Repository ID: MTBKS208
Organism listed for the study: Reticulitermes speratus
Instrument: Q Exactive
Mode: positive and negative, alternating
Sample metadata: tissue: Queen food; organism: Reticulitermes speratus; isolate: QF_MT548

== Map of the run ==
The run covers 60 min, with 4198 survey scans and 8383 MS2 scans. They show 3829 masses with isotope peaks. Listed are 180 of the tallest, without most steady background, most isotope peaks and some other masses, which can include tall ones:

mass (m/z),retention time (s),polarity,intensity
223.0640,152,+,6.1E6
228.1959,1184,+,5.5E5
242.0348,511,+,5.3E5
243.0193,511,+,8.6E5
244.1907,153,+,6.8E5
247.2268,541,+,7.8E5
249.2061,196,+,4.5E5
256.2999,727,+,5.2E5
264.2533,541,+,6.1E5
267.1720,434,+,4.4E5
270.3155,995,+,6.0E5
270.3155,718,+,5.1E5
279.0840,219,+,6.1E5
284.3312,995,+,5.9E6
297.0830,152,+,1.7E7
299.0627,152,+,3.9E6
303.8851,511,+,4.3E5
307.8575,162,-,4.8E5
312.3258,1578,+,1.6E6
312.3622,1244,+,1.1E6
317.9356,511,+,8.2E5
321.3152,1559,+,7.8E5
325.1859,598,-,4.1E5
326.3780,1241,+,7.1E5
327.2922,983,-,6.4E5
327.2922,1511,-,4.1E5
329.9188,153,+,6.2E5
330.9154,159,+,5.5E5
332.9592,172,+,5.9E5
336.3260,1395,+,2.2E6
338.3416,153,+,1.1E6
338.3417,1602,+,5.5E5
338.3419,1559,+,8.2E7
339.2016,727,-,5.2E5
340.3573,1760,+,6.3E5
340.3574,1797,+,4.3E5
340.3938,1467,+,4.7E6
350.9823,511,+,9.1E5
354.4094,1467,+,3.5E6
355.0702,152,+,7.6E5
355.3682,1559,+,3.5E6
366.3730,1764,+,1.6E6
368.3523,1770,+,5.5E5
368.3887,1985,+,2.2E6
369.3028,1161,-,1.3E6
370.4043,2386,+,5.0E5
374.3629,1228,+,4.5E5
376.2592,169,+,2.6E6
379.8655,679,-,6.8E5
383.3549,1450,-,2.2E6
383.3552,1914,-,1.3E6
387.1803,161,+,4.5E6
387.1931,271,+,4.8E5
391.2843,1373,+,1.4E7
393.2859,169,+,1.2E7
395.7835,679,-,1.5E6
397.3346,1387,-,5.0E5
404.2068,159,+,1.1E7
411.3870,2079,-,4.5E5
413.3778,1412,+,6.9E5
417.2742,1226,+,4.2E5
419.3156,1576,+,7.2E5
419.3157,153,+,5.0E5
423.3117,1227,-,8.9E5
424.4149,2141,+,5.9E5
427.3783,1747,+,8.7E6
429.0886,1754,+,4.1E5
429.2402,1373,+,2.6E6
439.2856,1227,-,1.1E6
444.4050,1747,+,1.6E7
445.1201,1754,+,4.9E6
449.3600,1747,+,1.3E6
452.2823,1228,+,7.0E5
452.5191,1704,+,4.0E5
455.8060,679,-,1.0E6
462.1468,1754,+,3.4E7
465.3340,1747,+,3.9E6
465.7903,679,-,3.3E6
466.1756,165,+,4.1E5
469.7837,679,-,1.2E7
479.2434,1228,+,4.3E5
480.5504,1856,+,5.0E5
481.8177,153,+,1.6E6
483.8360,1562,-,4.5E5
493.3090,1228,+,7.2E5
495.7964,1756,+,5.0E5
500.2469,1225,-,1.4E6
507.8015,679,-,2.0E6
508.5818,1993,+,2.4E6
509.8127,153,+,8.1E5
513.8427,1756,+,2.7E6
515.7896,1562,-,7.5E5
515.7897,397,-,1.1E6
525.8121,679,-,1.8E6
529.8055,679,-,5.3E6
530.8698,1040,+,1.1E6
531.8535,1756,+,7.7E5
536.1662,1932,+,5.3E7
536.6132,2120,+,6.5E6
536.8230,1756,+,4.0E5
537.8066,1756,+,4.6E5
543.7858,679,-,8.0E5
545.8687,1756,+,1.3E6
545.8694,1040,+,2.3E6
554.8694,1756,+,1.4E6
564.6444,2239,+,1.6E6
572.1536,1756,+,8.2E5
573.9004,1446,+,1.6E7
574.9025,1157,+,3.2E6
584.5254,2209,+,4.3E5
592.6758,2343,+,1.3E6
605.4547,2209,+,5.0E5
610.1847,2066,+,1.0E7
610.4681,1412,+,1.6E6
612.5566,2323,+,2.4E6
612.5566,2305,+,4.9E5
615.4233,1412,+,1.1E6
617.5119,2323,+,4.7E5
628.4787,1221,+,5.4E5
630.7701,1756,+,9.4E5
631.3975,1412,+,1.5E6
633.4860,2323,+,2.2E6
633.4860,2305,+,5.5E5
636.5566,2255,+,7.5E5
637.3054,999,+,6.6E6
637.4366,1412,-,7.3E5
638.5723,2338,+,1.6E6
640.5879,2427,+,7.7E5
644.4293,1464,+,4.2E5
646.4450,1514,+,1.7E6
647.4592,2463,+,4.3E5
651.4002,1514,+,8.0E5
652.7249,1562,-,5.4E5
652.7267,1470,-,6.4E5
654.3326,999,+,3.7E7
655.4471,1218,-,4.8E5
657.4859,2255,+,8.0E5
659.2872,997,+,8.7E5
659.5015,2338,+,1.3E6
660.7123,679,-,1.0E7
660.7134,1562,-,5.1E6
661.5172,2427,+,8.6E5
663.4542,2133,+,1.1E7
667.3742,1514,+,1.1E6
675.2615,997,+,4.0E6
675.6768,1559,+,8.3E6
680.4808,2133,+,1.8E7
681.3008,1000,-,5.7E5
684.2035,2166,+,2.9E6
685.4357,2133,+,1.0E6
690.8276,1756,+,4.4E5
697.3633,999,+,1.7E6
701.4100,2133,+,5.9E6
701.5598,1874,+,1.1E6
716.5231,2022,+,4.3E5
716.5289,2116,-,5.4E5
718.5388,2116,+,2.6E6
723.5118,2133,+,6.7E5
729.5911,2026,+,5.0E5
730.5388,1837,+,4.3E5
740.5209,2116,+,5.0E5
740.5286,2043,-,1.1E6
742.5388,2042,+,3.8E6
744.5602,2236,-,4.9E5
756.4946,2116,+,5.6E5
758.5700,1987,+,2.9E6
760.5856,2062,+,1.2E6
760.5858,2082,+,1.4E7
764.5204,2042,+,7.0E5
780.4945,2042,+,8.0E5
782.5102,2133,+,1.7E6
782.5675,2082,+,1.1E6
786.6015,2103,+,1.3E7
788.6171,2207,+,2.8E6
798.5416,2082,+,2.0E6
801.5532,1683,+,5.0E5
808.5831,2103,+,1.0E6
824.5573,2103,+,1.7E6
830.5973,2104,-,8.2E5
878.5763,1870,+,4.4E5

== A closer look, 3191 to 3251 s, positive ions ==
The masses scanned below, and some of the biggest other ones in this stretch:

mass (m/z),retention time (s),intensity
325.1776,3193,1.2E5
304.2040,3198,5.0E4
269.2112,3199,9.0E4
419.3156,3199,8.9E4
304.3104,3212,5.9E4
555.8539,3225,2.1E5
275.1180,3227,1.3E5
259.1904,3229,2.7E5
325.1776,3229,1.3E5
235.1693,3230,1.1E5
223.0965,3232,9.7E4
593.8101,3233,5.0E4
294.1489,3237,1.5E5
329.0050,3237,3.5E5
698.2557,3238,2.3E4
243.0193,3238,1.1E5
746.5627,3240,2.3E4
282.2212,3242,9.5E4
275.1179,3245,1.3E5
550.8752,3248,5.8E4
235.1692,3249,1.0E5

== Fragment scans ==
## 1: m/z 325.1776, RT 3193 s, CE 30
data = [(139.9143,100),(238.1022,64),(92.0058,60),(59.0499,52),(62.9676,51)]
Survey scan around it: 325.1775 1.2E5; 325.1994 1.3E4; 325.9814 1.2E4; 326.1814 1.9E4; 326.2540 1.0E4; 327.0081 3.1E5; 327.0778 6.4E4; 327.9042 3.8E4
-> Ion formula C16H30KO4+; adduct and structure open. This ion alone may not settle the call. Some main peaks are unassigned, so the spectrum may be mixed.

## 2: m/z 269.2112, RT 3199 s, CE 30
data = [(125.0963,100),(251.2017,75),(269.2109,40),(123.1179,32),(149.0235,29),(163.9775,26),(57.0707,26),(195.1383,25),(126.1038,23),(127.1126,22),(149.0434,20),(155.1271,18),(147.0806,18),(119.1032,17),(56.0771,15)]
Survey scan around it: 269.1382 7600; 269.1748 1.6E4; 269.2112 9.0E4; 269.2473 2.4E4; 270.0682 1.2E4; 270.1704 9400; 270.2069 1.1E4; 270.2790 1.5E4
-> Best ion formula, uncertain: C16H29O3+.
Annotated peaks:
269.2109 C16H29O3+ precursor
251.2017 C16H27O2+ (H2O lost)
195.1383 C12H19O2+ (C4H10O lost)
147.0806 C10H11O+
127.1126 C8H15O+ (C8H14O2 lost)
125.0963 C8H13O+ (C8H16O2 lost)
123.1179 C9H15+ (C7H14O3 lost)
57.0707 C4H9+

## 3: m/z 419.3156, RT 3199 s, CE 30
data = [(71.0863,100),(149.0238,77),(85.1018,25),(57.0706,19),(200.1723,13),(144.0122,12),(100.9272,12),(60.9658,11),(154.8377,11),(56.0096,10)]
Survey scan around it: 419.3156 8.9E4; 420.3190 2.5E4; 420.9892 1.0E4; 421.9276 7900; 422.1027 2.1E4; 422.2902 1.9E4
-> C26H43O4+; most likely C26H42O4 as [M+H]+. No structure assigned. Likely class: Benzene and substituted derivatives.
Annotated peaks:
149.0238 C8H5O3+
85.1018 C6H13+
71.0863 C5H11+
57.0706 C4H9+

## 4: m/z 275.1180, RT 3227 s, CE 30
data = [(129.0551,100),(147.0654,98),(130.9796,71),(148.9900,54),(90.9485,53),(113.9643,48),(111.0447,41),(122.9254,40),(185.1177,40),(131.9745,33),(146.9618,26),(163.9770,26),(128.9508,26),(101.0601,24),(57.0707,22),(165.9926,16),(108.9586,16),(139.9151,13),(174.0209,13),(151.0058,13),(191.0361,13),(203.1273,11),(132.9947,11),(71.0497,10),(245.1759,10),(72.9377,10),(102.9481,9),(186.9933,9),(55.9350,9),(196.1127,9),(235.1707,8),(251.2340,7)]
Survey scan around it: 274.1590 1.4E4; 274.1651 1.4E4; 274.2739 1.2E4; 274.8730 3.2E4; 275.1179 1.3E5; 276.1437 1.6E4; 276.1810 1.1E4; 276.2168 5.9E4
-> Reads as iron adduct ion (FeC11H25NO3+).

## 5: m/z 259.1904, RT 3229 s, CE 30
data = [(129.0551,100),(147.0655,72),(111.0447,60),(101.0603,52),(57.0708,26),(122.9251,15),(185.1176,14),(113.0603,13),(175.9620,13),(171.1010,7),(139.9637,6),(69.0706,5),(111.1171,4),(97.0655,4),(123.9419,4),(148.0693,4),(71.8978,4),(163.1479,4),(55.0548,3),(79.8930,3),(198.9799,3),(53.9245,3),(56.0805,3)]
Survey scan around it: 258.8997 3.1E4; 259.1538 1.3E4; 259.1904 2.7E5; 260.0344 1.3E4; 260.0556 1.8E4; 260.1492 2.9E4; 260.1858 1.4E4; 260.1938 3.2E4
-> C14H27O4+; most likely C14H26O4 as [M+H]+. No structure assigned. Likely class: Fatty Acyls.
Annotated peaks:
185.1176 C10H17O3+ (C4H10O lost)
147.0655 C6H11O4+ (C8H16 lost)
129.0551 C6H9O3+ (C8H18O lost)
113.0603 C6H9O2+ (C8H18O2 lost)
111.1171 C8H15+ (C6H12O4 lost)
111.0447 C6H7O2+
101.0603 C5H9O2+ (C9H18O2 lost)
97.0655 C6H9O+ (C8H18O3 lost)
69.0706 C5H9+ (C9H18O4 lost)
57.0708 C4H9+

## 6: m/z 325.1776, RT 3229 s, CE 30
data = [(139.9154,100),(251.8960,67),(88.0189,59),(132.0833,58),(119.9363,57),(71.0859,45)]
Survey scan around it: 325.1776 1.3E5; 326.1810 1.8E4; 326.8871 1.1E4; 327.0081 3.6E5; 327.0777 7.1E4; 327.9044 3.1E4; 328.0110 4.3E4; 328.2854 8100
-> Ion formula C16H30KO4+; adduct and structure open. This ion alone may not settle the call. Some main peaks are unassigned, so the spectrum may be mixed.

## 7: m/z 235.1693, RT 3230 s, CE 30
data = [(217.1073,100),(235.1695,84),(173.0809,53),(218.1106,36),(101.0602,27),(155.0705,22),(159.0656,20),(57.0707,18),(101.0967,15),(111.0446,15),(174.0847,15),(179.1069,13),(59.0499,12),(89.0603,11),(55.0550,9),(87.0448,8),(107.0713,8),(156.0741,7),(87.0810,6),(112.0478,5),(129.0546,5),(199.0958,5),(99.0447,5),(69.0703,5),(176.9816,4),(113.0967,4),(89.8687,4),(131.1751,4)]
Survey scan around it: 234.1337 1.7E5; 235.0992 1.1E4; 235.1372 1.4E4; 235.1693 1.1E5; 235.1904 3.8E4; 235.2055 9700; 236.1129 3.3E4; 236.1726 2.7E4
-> Best ion formula, uncertain: C15H23O2+. The call may need more than this one scan. Some main peaks are unassigned, so the spectrum may be mixed.

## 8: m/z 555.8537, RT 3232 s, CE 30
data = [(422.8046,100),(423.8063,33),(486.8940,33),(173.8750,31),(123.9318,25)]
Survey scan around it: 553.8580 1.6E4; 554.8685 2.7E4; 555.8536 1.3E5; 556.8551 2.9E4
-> Reads as inorganic or metal-containing ion.

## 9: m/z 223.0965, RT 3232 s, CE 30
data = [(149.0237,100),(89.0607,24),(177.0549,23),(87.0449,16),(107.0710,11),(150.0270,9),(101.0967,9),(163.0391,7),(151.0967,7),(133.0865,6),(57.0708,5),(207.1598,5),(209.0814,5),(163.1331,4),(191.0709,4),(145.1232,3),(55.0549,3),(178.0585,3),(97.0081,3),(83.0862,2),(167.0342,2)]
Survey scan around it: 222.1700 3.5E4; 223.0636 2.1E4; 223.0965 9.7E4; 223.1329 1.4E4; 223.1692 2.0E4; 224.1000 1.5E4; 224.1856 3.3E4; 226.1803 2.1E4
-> Likely Diethyl phthalate, CCOC(=O)c1ccccc1C(=O)OCC (C12H14O4, [M+H]+). Likely class: Benzene and substituted derivatives.
Annotated peaks:
209.0814 C11H13O4+ (CH2 lost)
177.0549 C10H9O3+ (C2H6O lost)
163.0391 C9H7O3+ (C3H8O lost)
149.0237 C8H5O3+ (C4H10O lost)
107.0710 C4H11O3+ (C8H4O lost)
89.0607 C4H9O2+ (C8H6O2 lost)
87.0449 C4H7O2+ (C8H8O2 lost)
57.0708 C4H9+ (C8H6O4 lost)
Structure candidates for C12H14O4 [M+H]+, most likely first:
Diethyl phthalate, CCOC(=O)c1ccccc1C(=O)OCC, p=85%
none of these, p=15%

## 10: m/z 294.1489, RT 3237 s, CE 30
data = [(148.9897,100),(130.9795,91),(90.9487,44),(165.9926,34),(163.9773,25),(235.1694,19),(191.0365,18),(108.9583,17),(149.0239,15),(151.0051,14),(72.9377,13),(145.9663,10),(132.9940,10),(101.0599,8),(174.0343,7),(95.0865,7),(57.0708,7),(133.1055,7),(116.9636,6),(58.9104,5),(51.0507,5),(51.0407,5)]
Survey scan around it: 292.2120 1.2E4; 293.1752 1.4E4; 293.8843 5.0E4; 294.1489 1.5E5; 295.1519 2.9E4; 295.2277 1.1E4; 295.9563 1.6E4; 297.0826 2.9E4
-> Reads as iron adduct ion (FeC12H30O4+).

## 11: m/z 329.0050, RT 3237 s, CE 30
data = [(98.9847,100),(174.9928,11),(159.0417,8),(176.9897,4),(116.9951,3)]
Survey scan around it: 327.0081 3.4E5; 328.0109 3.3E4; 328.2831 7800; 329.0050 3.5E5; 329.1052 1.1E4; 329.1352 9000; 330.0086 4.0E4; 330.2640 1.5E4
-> Candidate ion formulas, none certain: C6H11N4O8P2+ 0.11; C7H11ClN4O7P+ 0.10.

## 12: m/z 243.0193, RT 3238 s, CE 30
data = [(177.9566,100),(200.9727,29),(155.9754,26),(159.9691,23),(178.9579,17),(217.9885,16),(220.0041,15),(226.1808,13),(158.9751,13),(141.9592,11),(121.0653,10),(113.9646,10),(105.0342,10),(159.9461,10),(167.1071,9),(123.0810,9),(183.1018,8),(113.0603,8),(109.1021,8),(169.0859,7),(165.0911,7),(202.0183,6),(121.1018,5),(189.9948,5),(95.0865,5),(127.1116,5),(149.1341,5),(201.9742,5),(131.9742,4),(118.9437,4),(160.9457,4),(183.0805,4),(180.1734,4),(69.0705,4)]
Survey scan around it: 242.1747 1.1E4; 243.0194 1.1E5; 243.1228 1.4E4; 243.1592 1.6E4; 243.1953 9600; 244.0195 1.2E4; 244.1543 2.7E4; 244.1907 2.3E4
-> Reads as inorganic or metal-containing ion.

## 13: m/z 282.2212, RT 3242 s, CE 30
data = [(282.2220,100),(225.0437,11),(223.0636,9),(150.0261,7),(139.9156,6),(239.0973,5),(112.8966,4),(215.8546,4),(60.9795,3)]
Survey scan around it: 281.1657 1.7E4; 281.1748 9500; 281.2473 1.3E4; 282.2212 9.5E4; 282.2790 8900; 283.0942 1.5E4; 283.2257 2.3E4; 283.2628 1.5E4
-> Reads as siloxane background ion. This scan alone may not settle the call.

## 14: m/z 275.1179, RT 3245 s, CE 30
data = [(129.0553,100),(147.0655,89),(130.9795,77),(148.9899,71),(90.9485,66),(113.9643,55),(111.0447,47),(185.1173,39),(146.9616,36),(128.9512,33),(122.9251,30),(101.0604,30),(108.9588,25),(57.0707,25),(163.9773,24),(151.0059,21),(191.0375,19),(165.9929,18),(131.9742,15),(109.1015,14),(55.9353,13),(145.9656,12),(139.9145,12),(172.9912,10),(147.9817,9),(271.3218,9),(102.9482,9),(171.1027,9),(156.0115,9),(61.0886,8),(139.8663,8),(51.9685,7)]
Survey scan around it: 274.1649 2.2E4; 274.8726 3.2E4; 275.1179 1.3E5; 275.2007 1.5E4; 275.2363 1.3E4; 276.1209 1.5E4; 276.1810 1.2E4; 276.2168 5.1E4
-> Reads as iron adduct ion (FeC11H25NO3+).

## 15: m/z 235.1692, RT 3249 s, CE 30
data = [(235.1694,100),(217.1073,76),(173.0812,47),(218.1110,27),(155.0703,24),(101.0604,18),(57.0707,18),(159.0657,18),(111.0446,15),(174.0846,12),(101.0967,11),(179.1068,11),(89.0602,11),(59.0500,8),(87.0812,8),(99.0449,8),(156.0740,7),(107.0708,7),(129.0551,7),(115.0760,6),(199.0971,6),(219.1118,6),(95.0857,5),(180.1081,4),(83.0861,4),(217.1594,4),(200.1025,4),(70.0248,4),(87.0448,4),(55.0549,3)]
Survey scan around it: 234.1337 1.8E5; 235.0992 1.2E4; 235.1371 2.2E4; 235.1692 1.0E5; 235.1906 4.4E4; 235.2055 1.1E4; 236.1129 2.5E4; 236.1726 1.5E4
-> Best ion formula, uncertain: C15H23O2+. The call may need more than this one scan. Some main peaks are unassigned, so the spectrum may be mixed.

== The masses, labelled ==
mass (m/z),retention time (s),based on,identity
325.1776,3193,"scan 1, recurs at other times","probably C16H30KO4+ (the spectrum may be mixed) (perhaps background, or a peak's tail)"
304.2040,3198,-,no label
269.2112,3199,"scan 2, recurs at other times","tentatively C16H29O3+ (perhaps background, or a peak's tail)"
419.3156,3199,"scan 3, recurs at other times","probably C26H42O4 [M+H]+ (perhaps background, or a peak's tail)"
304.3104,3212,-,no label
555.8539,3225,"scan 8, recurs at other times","probably an inorganic or metal-containing ion (perhaps background, or a peak's tail)"
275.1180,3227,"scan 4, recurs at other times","probably an iron adduct ion (perhaps background, or a peak's tail)"
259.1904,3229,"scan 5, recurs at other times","probably C14H26O4 [M+H]+ (perhaps background, or a peak's tail)"
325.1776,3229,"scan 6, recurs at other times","probably C16H30KO4+ (the spectrum may be mixed) (perhaps background, or a peak's tail)"
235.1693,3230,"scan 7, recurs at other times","tentatively C15H23O2+ (the spectrum may be mixed) (perhaps background, or a peak's tail)"
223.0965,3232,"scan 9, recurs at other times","likely Diethyl phthalate, C12H14O4 [M+H]+, usually a lab contaminant (perhaps background, or a peak's tail)"
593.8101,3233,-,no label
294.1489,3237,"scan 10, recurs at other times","probably an iron adduct ion (perhaps background, or a peak's tail)"
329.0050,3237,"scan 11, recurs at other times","no label (perhaps background, or a peak's tail)"
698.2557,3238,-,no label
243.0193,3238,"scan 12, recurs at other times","probably an inorganic or metal-containing ion (perhaps background, or a peak's tail)"
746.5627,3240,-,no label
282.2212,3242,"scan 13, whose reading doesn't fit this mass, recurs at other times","no label (perhaps background, or a peak's tail)"
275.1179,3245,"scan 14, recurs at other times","probably an iron adduct ion (perhaps background, or a peak's tail)"
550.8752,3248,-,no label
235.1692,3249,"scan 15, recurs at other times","tentatively C15H23O2+ (the spectrum may be mixed) (perhaps background, or a peak's tail)"